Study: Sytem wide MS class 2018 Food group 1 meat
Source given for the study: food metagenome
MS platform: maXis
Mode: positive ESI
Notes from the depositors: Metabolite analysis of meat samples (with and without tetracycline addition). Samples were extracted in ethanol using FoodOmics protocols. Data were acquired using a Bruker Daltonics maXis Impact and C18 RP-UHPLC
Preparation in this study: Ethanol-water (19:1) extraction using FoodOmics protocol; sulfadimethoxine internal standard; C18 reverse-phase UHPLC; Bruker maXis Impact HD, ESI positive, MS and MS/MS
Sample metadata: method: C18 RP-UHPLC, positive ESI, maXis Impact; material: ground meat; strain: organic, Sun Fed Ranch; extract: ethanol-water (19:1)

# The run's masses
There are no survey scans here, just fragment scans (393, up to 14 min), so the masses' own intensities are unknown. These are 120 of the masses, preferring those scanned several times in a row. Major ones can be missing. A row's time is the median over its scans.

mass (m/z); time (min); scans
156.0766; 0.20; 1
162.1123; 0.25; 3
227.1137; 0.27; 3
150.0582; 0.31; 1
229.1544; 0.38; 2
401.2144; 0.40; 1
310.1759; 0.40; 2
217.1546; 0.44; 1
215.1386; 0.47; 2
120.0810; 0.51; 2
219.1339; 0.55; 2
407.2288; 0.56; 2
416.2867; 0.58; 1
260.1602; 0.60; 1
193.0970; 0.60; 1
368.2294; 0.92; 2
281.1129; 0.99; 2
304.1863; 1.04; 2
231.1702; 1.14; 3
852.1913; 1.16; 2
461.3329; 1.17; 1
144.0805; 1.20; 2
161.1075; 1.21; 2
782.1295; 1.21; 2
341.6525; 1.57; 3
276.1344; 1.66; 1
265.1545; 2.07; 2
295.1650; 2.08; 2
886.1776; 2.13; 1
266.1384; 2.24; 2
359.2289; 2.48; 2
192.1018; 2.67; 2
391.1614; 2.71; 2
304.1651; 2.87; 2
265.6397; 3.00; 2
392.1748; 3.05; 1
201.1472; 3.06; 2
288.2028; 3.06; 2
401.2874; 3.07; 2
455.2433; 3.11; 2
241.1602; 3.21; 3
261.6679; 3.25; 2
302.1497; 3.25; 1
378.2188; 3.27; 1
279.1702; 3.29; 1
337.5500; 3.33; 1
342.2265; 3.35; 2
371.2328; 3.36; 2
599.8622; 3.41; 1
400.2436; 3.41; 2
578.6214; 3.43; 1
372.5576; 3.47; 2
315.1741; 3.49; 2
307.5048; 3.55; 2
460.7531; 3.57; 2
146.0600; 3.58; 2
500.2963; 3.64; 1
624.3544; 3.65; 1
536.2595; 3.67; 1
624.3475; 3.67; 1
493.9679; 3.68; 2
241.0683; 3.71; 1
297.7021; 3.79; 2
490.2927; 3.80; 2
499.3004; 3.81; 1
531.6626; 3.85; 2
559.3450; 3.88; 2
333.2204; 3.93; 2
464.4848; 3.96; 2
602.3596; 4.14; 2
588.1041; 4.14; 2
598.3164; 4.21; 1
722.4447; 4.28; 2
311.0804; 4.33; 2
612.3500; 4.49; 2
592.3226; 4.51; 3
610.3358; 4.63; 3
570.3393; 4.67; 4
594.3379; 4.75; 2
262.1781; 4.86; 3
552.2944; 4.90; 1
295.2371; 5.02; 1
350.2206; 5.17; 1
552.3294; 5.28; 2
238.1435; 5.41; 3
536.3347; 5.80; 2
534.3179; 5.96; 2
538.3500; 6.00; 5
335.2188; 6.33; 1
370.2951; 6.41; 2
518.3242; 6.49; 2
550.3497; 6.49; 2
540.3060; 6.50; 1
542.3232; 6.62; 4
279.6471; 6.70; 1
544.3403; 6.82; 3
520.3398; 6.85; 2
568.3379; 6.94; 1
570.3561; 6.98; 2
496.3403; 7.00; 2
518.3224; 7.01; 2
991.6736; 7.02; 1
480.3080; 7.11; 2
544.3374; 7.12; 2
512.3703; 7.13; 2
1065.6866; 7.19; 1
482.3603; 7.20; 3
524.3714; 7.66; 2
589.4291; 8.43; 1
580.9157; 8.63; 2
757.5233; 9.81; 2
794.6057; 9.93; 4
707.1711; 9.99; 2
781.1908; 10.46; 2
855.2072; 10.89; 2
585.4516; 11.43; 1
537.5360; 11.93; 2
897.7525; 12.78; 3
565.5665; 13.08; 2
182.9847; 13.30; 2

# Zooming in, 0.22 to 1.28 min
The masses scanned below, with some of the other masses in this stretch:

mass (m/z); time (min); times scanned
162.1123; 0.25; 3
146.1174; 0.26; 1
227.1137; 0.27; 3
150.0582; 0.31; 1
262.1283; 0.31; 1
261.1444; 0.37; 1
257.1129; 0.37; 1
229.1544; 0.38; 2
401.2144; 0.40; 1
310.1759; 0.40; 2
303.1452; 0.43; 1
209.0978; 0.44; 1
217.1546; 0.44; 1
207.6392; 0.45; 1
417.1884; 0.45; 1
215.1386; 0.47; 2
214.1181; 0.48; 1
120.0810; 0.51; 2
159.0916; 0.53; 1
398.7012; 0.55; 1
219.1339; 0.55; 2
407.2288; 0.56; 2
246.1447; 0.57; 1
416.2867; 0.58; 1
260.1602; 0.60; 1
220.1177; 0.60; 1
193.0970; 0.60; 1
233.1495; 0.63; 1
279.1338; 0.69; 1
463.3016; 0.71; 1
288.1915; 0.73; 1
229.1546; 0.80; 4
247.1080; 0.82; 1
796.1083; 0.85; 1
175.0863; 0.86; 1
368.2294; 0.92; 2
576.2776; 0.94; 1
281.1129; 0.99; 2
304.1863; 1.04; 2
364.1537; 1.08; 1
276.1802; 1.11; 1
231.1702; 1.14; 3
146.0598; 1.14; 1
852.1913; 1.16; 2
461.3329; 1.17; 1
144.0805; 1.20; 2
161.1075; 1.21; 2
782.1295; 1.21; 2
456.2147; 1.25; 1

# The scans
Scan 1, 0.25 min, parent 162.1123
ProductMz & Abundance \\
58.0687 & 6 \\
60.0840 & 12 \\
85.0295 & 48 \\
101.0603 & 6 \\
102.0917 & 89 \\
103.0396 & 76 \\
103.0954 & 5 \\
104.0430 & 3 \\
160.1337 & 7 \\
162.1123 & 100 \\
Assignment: Ion formula C7H16NO3+; adduct and structure open. Confidence 0.98. Likely class: Organonitrogen compounds. This scan alone may not settle the call.
Assigned peaks:
- m/z 162.1123 C7H16NO3+ precursor
- m/z 103.0396 C4H7O3+
- m/z 102.0917 C5H12NO+
- m/z 101.0603 C5H9O2+
- m/z 85.0295 C4H5O2+

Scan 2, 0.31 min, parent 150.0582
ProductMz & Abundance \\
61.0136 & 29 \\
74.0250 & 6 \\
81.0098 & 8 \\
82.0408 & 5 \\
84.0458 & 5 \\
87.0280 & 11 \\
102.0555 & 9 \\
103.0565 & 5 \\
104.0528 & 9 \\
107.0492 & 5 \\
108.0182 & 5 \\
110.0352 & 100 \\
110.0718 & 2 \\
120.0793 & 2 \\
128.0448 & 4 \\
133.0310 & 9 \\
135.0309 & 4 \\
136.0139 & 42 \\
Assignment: Ion formula probably C5H12NO2S+. Much of the strong signal is not assigned to this ion.

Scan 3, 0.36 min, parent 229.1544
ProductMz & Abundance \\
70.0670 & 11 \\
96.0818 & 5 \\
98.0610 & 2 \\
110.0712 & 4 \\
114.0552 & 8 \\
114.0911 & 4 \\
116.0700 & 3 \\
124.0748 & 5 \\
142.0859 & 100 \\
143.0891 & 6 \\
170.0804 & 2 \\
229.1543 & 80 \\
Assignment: [M]+ of C11H21N2O3; best candidate, uncertain: Tmap, CC(C(=O)N1CCCC1C(=O)[O-])[N+](C)(C)C. Confidence 0.69.
Structure candidates, most likely first:
- Tmap, CC(C(=O)N1CCCC1C(=O)[O-])[N+](C)(C)C as [M]+ 69%
- C[N+](C)(C)CCC(=O)N1CCCC1C(=O)O as [M]+ (in silico) 3%
- something else 28%
Assigned peaks:
- m/z 229.1543 C11H21N2O3+ precursor
- m/z 142.0859 C7H12NO2+
- m/z 114.0911 C6H12NO+
- m/z 114.0552 C5H8NO2+
- m/z 96.0818 C6H10N+

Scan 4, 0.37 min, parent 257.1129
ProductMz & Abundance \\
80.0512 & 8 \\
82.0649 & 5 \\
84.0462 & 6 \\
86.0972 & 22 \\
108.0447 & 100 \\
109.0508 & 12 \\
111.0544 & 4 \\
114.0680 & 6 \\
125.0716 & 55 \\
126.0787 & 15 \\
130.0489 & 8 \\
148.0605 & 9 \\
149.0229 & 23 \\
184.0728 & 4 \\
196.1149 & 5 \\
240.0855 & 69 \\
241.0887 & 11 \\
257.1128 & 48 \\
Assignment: Likely formula C11H16N2O5 ([M+H]+, ion C11H17N2O5+). Confidence 0.85.
Structure candidates for C11H16N2O5 [M+H]+, most likely first:
- 1-(beta-Ribofuranosyl)-1,4-dihydronicotinamide, NC(=O)C1=CN(C2OC(CO)C(O)C2O)C=CC1 53%
- O=C(NC1OC(CO)C(O)C1O)C1=CN=CCC1 4%
- something else 43%
Assigned peaks:
- m/z 257.1128 C11H17N2O5+ precursor
- m/z 149.0229 C8H5O3+
- m/z 148.0605 C5H10NO4+
- m/z 125.0716 C6H9N2O+
- m/z 108.0447 C6H6NO+
- m/z 86.0972 C5H12N+
- m/z 82.0649 C5H8N+

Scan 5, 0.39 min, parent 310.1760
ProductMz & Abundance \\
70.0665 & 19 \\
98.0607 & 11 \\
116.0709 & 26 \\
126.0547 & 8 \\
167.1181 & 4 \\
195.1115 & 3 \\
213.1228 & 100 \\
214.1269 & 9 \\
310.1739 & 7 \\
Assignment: Likely Pro-Pro-Pro, O=C(O)C1CCCN1C(=O)C1CCCN1C(=O)C1CCCN1 or a close isomer (C15H23N3O4, [M+H]+). Confidence 0.77. Likely class: Polypeptides.
Assigned peaks:
- m/z 310.1739 C15H24N3O4+ precursor
- m/z 213.1228 C10H17N2O3+
- m/z 126.0547 C6H8NO2+
- m/z 116.0709 C5H10NO2+
- m/z 98.0607 C5H8NO+

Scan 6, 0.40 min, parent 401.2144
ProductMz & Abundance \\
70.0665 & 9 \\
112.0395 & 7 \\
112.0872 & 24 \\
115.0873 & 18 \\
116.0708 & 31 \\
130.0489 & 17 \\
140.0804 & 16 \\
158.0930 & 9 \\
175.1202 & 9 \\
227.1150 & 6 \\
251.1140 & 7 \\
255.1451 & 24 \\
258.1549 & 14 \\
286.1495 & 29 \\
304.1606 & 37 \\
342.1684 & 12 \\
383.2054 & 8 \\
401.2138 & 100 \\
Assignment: Likely formula C16H28N6O6 ([M+H]+, ion C16H29N6O6+). Confidence 0.97. Likely class: Polypeptides.
Assigned peaks:
- m/z 401.2138 C16H29N6O6+ precursor
- m/z 383.2054 C16H27N6O5+
- m/z 342.1684 C15H24N3O6+
- m/z 255.1451 C11H19N4O3+
- m/z 251.1140 C11H15N4O3+
- m/z 227.1150 C9H15N4O3+
- m/z 175.1202 C6H15N4O2+
- m/z 158.0930 C6H12N3O2+
- m/z 116.0708 C5H10NO2+
- m/z 115.0873 C5H11N2O+
- m/z 112.0872 C5H10N3+
- m/z 112.0395 C5H6NO2+

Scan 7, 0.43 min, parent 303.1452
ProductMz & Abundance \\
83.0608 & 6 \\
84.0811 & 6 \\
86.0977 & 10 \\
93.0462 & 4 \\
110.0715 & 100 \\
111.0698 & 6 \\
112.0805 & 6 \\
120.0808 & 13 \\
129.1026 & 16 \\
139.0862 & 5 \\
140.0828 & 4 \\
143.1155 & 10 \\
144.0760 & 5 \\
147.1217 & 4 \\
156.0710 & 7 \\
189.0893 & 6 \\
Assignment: Formula candidates: C15H19N4O3+, score 0.65. Top candidate: [M+H]+ of C15H18N4O3. Assuming C15H19N4O3+: fragments: 139.0862 C7H11N2O+, 129.1026 C6H13N2O+, 120.0808 C8H10N+, 110.0715 C5H8N3+, 84.0811 C5H10N+, 83.0608 C4H7N2+. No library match.

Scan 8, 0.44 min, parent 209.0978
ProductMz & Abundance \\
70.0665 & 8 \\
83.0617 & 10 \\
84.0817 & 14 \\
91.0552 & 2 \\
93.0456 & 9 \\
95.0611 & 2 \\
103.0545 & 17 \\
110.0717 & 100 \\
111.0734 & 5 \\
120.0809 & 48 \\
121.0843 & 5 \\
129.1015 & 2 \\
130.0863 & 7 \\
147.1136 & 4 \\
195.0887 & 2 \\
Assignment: Fragments with one fitting formula: 103.0545 C8H7+, 84.0817 C5H10N+. No formula scored well. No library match.

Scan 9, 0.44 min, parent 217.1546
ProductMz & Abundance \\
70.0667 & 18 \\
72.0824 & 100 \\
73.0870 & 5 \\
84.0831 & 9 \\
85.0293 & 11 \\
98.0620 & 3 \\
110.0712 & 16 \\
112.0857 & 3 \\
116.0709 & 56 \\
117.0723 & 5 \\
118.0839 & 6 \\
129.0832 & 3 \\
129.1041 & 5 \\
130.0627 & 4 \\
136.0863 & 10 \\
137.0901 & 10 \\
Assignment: Ion formula probably C10H21N2O3+. This spectrum alone may not be enough to confirm it. Much of the strong signal is not assigned to this ion.

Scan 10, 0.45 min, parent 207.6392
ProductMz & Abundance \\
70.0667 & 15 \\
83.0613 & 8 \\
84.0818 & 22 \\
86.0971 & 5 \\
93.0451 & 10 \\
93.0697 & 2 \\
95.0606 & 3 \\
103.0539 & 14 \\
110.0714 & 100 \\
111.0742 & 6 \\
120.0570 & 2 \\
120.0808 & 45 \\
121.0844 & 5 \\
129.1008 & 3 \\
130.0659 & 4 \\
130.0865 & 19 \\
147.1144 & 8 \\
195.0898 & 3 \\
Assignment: No formula scored well. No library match.

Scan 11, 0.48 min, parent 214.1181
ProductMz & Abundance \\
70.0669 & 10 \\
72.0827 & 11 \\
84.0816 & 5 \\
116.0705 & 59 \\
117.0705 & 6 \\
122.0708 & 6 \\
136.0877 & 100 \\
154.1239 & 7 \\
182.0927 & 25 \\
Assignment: Likely formula C9H15N3O3 ([M+H]+, ion C9H16N3O3+). Confidence 0.88. Likely class: Carboxylic acids and derivatives.
Structure candidates for C9H15N3O3 [M+H]+, most likely first:
- COCCNC(Cc1cnc[nH]1)C(=O)O (in silico) 13%
- 2-(2-hydroxypropylamino)-3-(1H-imidazol-5-yl)propanoic acid, CC(O)CNC(Cc1cnc[nH]1)C(=O)O 6%
- CC(CO)NC(Cc1cnc[nH]1)C(=O)O 4%
- something else 77%
Assigned peaks:
- m/z 182.0927 C8H12N3O2+
- m/z 136.0877 C7H10N3+
- m/z 122.0708 C6H8N3+
- m/z 116.0705 C5H10NO2+
- m/z 84.0816 C5H10N+

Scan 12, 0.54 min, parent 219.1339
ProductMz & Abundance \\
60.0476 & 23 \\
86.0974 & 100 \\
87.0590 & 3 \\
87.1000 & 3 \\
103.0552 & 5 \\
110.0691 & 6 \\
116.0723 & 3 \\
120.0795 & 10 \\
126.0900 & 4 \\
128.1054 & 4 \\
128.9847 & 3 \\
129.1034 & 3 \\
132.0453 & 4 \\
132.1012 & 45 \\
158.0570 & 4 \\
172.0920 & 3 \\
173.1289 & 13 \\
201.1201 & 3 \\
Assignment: Ion formula probably C9H19N2O4+. This spectrum alone may not be enough to confirm it. Confidence 0.56.
Structure candidates for C9H18N2O4 [M+H]+, most likely first:
- Serylleucine, CC(C)CC(NC(=O)C(N)CO)C(=O)O 25%
- Ser-Ile, CCC(C)C(NC(=O)C(N)CO)C(=O)O 3%
- something else 72%
Assigned peaks:
- m/z 173.1289 C8H17N2O2+
- m/z 132.1012 C6H14NO2+
- m/z 103.0552 C8H7+
- m/z 86.0974 C5H12N+

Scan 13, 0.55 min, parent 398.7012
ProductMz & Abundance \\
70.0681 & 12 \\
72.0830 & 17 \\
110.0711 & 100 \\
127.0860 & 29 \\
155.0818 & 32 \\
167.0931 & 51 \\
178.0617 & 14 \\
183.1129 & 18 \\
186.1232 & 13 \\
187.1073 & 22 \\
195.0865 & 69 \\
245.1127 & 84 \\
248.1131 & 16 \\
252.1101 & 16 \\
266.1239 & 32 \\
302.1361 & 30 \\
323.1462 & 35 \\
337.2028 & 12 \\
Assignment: Fragments with one fitting formula: 110.0711 C5H8N3+. Often a marker: 110.0711 (histidine immonium); isomers are possible. No formula scored well. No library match.

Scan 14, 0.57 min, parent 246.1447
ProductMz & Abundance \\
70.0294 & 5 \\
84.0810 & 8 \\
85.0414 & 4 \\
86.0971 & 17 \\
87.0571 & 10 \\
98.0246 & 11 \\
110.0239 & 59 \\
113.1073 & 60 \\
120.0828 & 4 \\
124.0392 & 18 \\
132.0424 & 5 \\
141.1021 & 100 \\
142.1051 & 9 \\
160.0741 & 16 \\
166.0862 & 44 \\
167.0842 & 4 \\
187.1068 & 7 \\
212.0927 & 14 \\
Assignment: Tentatively Asn-Leu, CC(C)CC(NC(=O)C(N)CC(N)=O)C(=O)O or a related isomer (C10H19N3O4, [M+H]+). Confidence 0.64. Likely class: Carboxylic acids and derivatives.
Assigned peaks:
- m/z 166.0862 C9H12NO2+
- m/z 141.1021 C7H13N2O+
- m/z 124.0392 C6H6NO2+
- m/z 113.1073 C6H13N2+
- m/z 110.0239 C5H4NO2+
- m/z 98.0246 C4H4NO2+
- m/z 86.0971 C5H12N+
- m/z 84.0810 C5H10N+
- m/z 70.0294 C3H4NO+

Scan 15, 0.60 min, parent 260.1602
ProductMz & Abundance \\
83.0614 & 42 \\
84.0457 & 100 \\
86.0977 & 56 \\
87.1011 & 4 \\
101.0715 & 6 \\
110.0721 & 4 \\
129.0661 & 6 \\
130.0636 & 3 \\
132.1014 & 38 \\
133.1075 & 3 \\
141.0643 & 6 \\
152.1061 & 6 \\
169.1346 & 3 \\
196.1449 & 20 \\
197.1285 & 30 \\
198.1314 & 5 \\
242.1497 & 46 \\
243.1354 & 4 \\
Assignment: Likely formula C11H21N3O4 ([M+H]+, ion C11H22N3O4+). Confidence 0.96. Likely class: Carboxylic acids and derivatives.
Structure candidates for C11H21N3O4 [M+H]+, most likely first:
- Gln-Ile, CCC(C)C(NC(=O)C(N)CCC(N)=O)C(=O)O 10%
- Gln-Leu, CC(C)CC(NC(=O)C(N)CCC(N)=O)C(=O)O 6%
- something else 84%
Assigned peaks:
- m/z 243.1354 C11H19N2O4+
- m/z 242.1497 C11H20N3O3+
- m/z 197.1285 C10H17N2O2+
- m/z 196.1449 C10H18N3O+
- m/z 132.1014 C6H14NO2+
- m/z 129.0661 C5H9N2O2+
- m/z 101.0715 C4H9N2O+
- m/z 83.0614 C4H7N2+

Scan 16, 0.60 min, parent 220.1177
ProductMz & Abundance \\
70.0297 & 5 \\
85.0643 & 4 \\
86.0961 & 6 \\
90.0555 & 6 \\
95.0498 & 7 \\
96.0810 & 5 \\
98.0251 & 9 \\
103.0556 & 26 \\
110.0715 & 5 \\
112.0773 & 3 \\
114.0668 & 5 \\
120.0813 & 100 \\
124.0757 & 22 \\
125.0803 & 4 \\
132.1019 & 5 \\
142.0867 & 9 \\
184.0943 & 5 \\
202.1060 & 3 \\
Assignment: Likely pantothenic acid, CC(C)(CO)C(O)C(=O)NCCC(=O)O (C9H17NO5, [M+H]+). Confidence 0.88.
Structure candidates for C9H17NO5 [M+H]+, most likely first:
- pantothenic acid, CC(C)(CO)C(O)C(=O)NCCC(=O)O 88%
- something else 12%
Assigned peaks:
- m/z 142.0867 C7H12NO2+
- m/z 132.1019 C6H14NO2+
- m/z 124.0757 C7H10NO+
- m/z 120.0813 C8H10N+
- m/z 96.0810 C6H10N+
- m/z 95.0498 C6H7O+
- m/z 90.0555 C3H8NO2+
- m/z 86.0961 C5H12N+
- m/z 85.0643 C5H9O+
- m/z 70.0297 C3H4NO+

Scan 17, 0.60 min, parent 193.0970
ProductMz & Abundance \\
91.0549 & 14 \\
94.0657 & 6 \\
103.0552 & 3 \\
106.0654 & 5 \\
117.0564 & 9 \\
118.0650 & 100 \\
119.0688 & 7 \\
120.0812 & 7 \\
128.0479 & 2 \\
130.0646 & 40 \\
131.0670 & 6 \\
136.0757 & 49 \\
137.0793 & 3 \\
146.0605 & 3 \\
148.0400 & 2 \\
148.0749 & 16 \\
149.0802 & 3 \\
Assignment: Likely N-(2-acetylphenyl)-2-aminoacetamide, CC(=O)c1ccccc1NC(=O)CN (C10H12N2O2, [M+H]+). Confidence 0.77.
Structure candidates for C10H12N2O2 [M+H]+, most likely first:
- N-(2-acetylphenyl)-2-aminoacetamide, CC(=O)c1ccccc1NC(=O)CN 77%
- something else 23%
Assigned peaks:
- m/z 136.0757 C8H10NO+ (*Nc1ccccc1C(C)=O)
- m/z 130.0646 C9H8N+
- m/z 120.0812 C8H10N+
- m/z 118.0650 C8H8N+
- m/z 106.0654 C7H8N+
- m/z 94.0657 C6H8N+
- m/z 91.0549 C7H7+

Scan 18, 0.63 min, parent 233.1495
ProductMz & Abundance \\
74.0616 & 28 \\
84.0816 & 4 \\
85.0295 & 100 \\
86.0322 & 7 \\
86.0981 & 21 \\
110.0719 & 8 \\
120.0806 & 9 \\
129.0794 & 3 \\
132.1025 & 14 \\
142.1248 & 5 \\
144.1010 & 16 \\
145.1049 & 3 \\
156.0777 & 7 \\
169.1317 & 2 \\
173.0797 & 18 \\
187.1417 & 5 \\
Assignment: Ion formula probably C10H21N2O4+. This spectrum alone may not be enough to confirm it. Confidence 0.62.
Assigned peaks:
- m/z 132.1025 C6H14NO2+
- m/z 120.0806 C8H10N+
- m/z 85.0295 C4H5O2+

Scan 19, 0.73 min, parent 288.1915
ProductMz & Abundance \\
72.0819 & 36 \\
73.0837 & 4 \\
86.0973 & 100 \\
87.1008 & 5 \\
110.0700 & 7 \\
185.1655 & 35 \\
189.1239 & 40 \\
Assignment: Tentatively Ile-Val-Gly, CCC(C)C(N)C(=O)NC(C(=O)NCC(=O)O)C(C)C or a related isomer (C13H25N3O4, [M+H]+). Confidence 0.51. Likely class: Polypeptides.
Structure candidates for C13H25N3O4 [M+H]+, most likely first:
- Ile-Val-Gly, CCC(C)C(N)C(=O)NC(C(=O)NCC(=O)O)C(C)C 43%
- Val-Ile-Gly, CCC(C)C(NC(=O)C(N)C(C)C)C(=O)NCC(=O)O 4%
- something else 53%
Assigned peaks:
- m/z 189.1239 C8H17N2O3+
- m/z 185.1655 C10H21N2O+
- m/z 86.0973 C5H12N+
- m/z 72.0819 C4H10N+

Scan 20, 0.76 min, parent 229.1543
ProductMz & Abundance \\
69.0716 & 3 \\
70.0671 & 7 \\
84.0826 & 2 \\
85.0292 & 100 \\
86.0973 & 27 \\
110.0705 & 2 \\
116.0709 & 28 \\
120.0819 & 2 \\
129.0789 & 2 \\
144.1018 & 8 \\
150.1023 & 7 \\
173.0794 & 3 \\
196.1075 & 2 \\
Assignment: Ion formula C11H21N2O3+; adduct and structure open. This scan alone may not settle the call. Confidence 0.96.
Assigned peaks:
- m/z 144.1018 C7H14NO2+
- m/z 116.0709 C5H10NO2+
- m/z 86.0973 C5H12N+
- m/z 85.0292 C4H5O2+

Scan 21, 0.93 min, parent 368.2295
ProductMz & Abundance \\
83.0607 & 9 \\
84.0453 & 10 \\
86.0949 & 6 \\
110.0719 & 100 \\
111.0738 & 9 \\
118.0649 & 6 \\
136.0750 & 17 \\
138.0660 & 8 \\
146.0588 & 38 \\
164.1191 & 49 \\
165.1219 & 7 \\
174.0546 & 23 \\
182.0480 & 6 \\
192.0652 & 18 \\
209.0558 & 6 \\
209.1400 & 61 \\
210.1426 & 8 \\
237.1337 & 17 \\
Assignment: Likely formula C17H29N5O4 ([M+H]+, ion C17H30N5O4+). Confidence 0.85.
Structure candidates for C17H29N5O4 [M+H]+, most likely first:
- CCC(C)C(NC(=O)C(NC(=O)C(N)Cc1cnc[nH]1)C(C)C)C(=O)O 14%
- CC(C)CC(NC(=O)C(NC(=O)C(N)Cc1cnc[nH]1)C(C)C)C(=O)O 13%
- something else 73%
Assigned peaks:
- m/z 209.1400 C10H17N4O+
- m/z 209.0558 C9H9N2O4+
- m/z 192.0652 C10H10NO3+
- m/z 174.0546 C10H8NO2+
- m/z 164.1191 C9H14N3+
- m/z 146.0588 C7H6N4+•
- m/z 138.0660 C6H8N3O+
- m/z 136.0750 C6H8N4+•
- m/z 118.0649 C8H8N+
- m/z 110.0719 C5H8N3+
- m/z 84.0453 C4H6NO+
- m/z 83.0607 C4H7N2+

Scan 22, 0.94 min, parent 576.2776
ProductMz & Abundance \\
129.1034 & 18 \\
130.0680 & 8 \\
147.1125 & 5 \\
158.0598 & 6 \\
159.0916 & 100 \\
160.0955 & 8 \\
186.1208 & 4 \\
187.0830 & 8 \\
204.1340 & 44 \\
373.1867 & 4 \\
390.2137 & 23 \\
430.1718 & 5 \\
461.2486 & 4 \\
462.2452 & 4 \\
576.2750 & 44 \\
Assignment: Fragments with one fitting formula: 159.0916 C10H11N2+, 147.1125 C6H15N2O2+, 129.1034 C6H13N2O+. Often a marker: 159.0916 (tryptophan immonium); isomers are possible. No formula scored well. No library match.

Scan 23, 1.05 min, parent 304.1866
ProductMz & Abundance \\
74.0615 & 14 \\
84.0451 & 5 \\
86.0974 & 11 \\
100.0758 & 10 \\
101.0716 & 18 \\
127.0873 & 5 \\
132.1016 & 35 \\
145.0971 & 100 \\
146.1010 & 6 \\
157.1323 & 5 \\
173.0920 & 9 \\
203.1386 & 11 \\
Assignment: Likely formula C13H25N3O5 ([M+H]+, ion C13H26N3O5+). Confidence 0.90.
Structure candidates for C13H25N3O5 [M+H]+, most likely first:
- Thr-Ala-Leu, CC(C)CC(NC(=O)C(C)NC(=O)C(N)C(C)O)C(=O)O 10%
- Thr-Ala-Ile, CCC(C)C(NC(=O)C(C)NC(=O)C(N)C(C)O)C(=O)O 10%
- something else 80%
Assigned peaks:
- m/z 203.1386 C9H19N2O3+
- m/z 173.0920 C7H13N2O3+
- m/z 145.0971 C6H13N2O2+
- m/z 132.1016 C6H14NO2+
- m/z 127.0873 C6H11N2O+
- m/z 101.0716 C4H9N2O+
- m/z 100.0758 C5H10NO+
- m/z 86.0974 C5H12N+
- m/z 84.0451 C4H6NO+

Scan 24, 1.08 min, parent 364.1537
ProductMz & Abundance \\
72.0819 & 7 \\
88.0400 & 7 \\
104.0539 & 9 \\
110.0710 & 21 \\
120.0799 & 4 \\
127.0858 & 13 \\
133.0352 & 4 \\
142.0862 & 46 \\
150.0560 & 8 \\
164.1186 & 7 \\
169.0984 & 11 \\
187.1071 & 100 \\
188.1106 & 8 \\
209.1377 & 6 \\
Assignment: Fragments with one fitting formula: 164.1186 C9H14N3+, 110.0710 C5H8N3+, 88.0400 C3H6NO2+. Often a marker: 110.0710 (histidine immonium); isomers are possible. No formula scored well. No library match.

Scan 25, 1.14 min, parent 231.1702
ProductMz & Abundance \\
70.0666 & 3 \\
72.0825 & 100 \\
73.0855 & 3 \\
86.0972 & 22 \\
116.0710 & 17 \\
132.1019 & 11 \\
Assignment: Ion formula C11H23N2O3+; adduct and structure open. This scan alone may not settle the call. Much of the strong signal is not assigned to this ion.

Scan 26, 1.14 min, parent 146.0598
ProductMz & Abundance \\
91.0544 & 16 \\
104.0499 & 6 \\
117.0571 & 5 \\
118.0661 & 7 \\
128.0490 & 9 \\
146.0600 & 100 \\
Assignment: Ion formula probably C9H8NO+. Confidence 0.57.
Assigned peaks:
- m/z 146.0600 C9H8NO+ precursor
- m/z 128.0490 C9H6N+
- m/z 118.0661 C8H8N+
- m/z 117.0571 C8H7N+•
- m/z 104.0499 C7H6N+
- m/z 91.0544 C7H7+

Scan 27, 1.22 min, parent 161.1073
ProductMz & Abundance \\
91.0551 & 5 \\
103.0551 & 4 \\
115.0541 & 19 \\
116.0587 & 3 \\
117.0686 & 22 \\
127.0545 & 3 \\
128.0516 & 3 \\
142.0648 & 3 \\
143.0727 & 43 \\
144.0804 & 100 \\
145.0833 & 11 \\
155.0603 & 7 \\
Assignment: Likely Tryptamine, NCCc1c[nH]c2ccccc12 (C10H12N2, [M+H]+). Confidence 0.83. Likely class: Indoles and derivatives.
Structure candidates for C10H12N2 [M+H]+, most likely first:
- Tryptamine, NCCc1c[nH]c2ccccc12 83%
- something else 17%
Assigned peaks:
- m/z 144.0804 C10H10N+
- m/z 143.0727 C10H9N+•
- m/z 115.0541 C9H7+
- m/z 103.0551 C8H7+
- m/z 91.0551 C7H7+

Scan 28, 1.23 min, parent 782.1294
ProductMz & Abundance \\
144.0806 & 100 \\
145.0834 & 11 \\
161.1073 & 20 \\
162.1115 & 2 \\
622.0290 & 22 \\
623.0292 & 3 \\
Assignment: Fragments with one fitting formula: 161.1073 C10H13N2+, 144.0806 C10H10N+. No formula scored well. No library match.

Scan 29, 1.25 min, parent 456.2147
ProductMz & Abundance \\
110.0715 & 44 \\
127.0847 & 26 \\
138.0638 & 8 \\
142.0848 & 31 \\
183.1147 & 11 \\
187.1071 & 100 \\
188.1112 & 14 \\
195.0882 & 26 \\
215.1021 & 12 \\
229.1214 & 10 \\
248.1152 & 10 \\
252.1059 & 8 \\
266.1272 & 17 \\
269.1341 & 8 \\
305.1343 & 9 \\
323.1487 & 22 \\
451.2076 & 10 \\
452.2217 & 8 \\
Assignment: Fragments with one fitting formula: 110.0715 C5H8N3+. Often a marker: 110.0715 (histidine immonium); isomers are possible. No formula scored well. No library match.

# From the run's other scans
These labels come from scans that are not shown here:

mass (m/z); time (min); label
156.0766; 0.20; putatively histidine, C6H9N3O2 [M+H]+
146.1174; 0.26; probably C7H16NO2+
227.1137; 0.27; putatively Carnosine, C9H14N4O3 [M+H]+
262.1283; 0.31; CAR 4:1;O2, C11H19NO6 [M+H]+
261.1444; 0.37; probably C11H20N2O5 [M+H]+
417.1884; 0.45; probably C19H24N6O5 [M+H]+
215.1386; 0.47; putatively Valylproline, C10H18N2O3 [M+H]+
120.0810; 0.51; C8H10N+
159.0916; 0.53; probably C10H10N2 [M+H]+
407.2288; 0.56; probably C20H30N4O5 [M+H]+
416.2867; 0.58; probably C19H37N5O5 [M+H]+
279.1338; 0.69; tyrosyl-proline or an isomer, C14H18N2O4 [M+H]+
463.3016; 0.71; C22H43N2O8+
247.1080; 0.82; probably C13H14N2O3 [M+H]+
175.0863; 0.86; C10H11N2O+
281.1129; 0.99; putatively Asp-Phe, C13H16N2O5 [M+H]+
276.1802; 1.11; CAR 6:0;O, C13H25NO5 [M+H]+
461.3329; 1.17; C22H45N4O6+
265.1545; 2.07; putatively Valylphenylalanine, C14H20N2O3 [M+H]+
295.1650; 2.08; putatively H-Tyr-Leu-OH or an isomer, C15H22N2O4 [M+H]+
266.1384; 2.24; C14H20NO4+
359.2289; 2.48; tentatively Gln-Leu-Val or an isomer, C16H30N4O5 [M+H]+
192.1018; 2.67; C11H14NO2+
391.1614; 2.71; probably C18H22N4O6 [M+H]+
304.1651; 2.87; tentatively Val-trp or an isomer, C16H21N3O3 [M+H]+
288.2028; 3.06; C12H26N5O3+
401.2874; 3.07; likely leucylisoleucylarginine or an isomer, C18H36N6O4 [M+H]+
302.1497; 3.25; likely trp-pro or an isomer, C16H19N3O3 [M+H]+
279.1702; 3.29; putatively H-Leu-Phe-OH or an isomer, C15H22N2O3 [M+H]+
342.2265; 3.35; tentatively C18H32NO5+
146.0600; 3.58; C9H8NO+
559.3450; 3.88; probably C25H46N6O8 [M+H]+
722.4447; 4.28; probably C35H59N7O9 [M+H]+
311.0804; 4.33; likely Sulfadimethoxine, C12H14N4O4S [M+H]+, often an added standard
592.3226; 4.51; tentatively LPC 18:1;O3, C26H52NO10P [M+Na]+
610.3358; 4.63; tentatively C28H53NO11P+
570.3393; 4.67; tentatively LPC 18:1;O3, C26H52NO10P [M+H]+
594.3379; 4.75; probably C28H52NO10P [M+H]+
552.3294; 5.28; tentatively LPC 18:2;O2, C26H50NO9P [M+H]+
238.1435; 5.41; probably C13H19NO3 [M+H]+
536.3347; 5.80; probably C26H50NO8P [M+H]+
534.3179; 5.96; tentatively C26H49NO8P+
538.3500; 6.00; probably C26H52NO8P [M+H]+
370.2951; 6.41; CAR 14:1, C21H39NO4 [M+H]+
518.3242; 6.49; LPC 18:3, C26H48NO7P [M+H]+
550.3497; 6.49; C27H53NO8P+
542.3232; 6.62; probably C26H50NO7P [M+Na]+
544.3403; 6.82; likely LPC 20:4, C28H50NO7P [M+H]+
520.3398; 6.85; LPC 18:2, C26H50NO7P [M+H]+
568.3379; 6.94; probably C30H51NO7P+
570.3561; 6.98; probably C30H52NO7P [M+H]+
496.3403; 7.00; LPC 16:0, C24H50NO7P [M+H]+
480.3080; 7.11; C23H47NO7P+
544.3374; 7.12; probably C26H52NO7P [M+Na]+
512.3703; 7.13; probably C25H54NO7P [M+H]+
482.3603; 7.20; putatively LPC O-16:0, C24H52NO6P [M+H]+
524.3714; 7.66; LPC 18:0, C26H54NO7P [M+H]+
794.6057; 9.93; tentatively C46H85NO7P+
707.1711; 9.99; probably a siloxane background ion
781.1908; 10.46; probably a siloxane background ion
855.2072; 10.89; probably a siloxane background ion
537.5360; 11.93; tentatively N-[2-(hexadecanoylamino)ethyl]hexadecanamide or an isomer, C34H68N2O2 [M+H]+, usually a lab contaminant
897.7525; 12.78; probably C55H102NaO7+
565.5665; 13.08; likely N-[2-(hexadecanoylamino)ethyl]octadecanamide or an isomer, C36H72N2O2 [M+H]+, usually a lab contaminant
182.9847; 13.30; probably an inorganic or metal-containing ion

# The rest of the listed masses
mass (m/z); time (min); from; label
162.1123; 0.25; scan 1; probably C7H16NO3+
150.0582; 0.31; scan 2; tentatively C5H12NO2S+ (the spectrum may be mixed)
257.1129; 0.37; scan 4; probably C11H16N2O5 [M+H]+
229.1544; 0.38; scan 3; tentatively Tmap, C11H21N2O3 [M]+
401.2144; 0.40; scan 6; probably C16H28N6O6 [M+H]+
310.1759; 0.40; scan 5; likely Pro-Pro-Pro or an isomer, C15H23N3O4 [M+H]+
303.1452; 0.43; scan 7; unknown
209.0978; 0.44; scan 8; unknown
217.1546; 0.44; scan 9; tentatively C10H21N2O3+ (the spectrum may be mixed)
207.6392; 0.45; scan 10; unknown
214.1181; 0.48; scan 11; probably C9H15N3O3 [M+H]+
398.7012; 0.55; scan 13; unknown
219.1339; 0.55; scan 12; tentatively C9H19N2O4+
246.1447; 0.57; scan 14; tentatively Asn-Leu or an isomer, C10H19N3O4 [M+H]+
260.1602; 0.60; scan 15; probably C11H21N3O4 [M+H]+
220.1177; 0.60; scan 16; likely pantothenic acid, C9H17NO5 [M+H]+
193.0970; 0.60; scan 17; likely N-(2-acetylphenyl)-2-aminoacetamide, C10H12N2O2 [M+H]+
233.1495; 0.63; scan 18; tentatively C10H21N2O4+
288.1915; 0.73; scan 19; tentatively Ile-Val-Gly or an isomer, C13H25N3O4 [M+H]+
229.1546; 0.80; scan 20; probably C11H21N2O3+
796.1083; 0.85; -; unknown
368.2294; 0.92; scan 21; probably C17H29N5O4 [M+H]+
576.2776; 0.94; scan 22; unknown
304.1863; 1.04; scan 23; probably C13H25N3O5 [M+H]+
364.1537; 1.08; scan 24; unknown
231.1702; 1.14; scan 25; probably C11H23N2O3+ (the spectrum may be mixed)
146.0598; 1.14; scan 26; tentatively C9H8NO+
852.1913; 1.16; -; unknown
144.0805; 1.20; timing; probably [M+H-NH3]+ of the molecule that gives 161.1075 (likely Tryptamine)
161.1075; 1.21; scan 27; likely Tryptamine, C10H12N2 [M+H]+
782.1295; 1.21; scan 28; unknown
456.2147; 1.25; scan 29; unknown
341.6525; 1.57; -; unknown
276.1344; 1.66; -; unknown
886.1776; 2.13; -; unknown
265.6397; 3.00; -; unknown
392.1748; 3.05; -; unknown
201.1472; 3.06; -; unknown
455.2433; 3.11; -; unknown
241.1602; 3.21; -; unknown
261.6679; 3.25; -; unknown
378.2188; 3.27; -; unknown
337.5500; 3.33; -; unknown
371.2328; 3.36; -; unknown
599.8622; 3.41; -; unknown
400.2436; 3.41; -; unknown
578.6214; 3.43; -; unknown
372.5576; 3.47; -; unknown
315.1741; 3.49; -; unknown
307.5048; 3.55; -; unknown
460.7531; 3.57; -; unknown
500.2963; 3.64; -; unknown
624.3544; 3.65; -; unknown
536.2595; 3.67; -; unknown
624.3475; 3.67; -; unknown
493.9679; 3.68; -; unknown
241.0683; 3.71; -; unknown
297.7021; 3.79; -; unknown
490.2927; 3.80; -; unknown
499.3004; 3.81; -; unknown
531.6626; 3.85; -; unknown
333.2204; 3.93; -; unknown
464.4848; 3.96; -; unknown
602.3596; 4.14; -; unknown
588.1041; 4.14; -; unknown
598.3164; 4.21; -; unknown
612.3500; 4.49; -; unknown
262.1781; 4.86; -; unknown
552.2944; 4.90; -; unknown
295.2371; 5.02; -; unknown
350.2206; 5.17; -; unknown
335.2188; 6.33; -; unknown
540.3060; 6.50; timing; probably [M+Na]+ of the molecule that gives 518.3242 (LPC 18:3)
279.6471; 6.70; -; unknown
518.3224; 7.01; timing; probably [M+Na]+ of the molecule that gives 496.3403 (LPC 16:0)
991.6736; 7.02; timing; probably [2M+H]+ of the molecule that gives 496.3403 (LPC 16:0)
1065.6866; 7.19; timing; probably [2M+Na]+ of the molecule that gives 544.3374 (C26H52NO7P)
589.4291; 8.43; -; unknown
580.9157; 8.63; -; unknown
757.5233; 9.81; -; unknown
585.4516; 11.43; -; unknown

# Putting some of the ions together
- At 1.21 min, 2 masses probably come from one molecule, likely Tryptamine (C10H12N2): 161.1075 [M+H]+ and 144.0805 [M+H-NH3]+.
- At 6.49 min, 2 masses probably come from one molecule, LPC 18:3 (C26H48NO7P): 518.3242 [M+H]+ and 540.3060 [M+Na]+.
- At 7.00 min, 3 masses probably come from one molecule, LPC 16:0 (C24H50NO7P): 496.3403 [M+H]+, 518.3224 [M+Na]+ and 991.6736 [2M+H]+.
- At 7.12 min, 2 masses probably come from one molecule, C26H52NO7P: 544.3374 [M+Na]+ and 1065.6866 [2M+Na]+.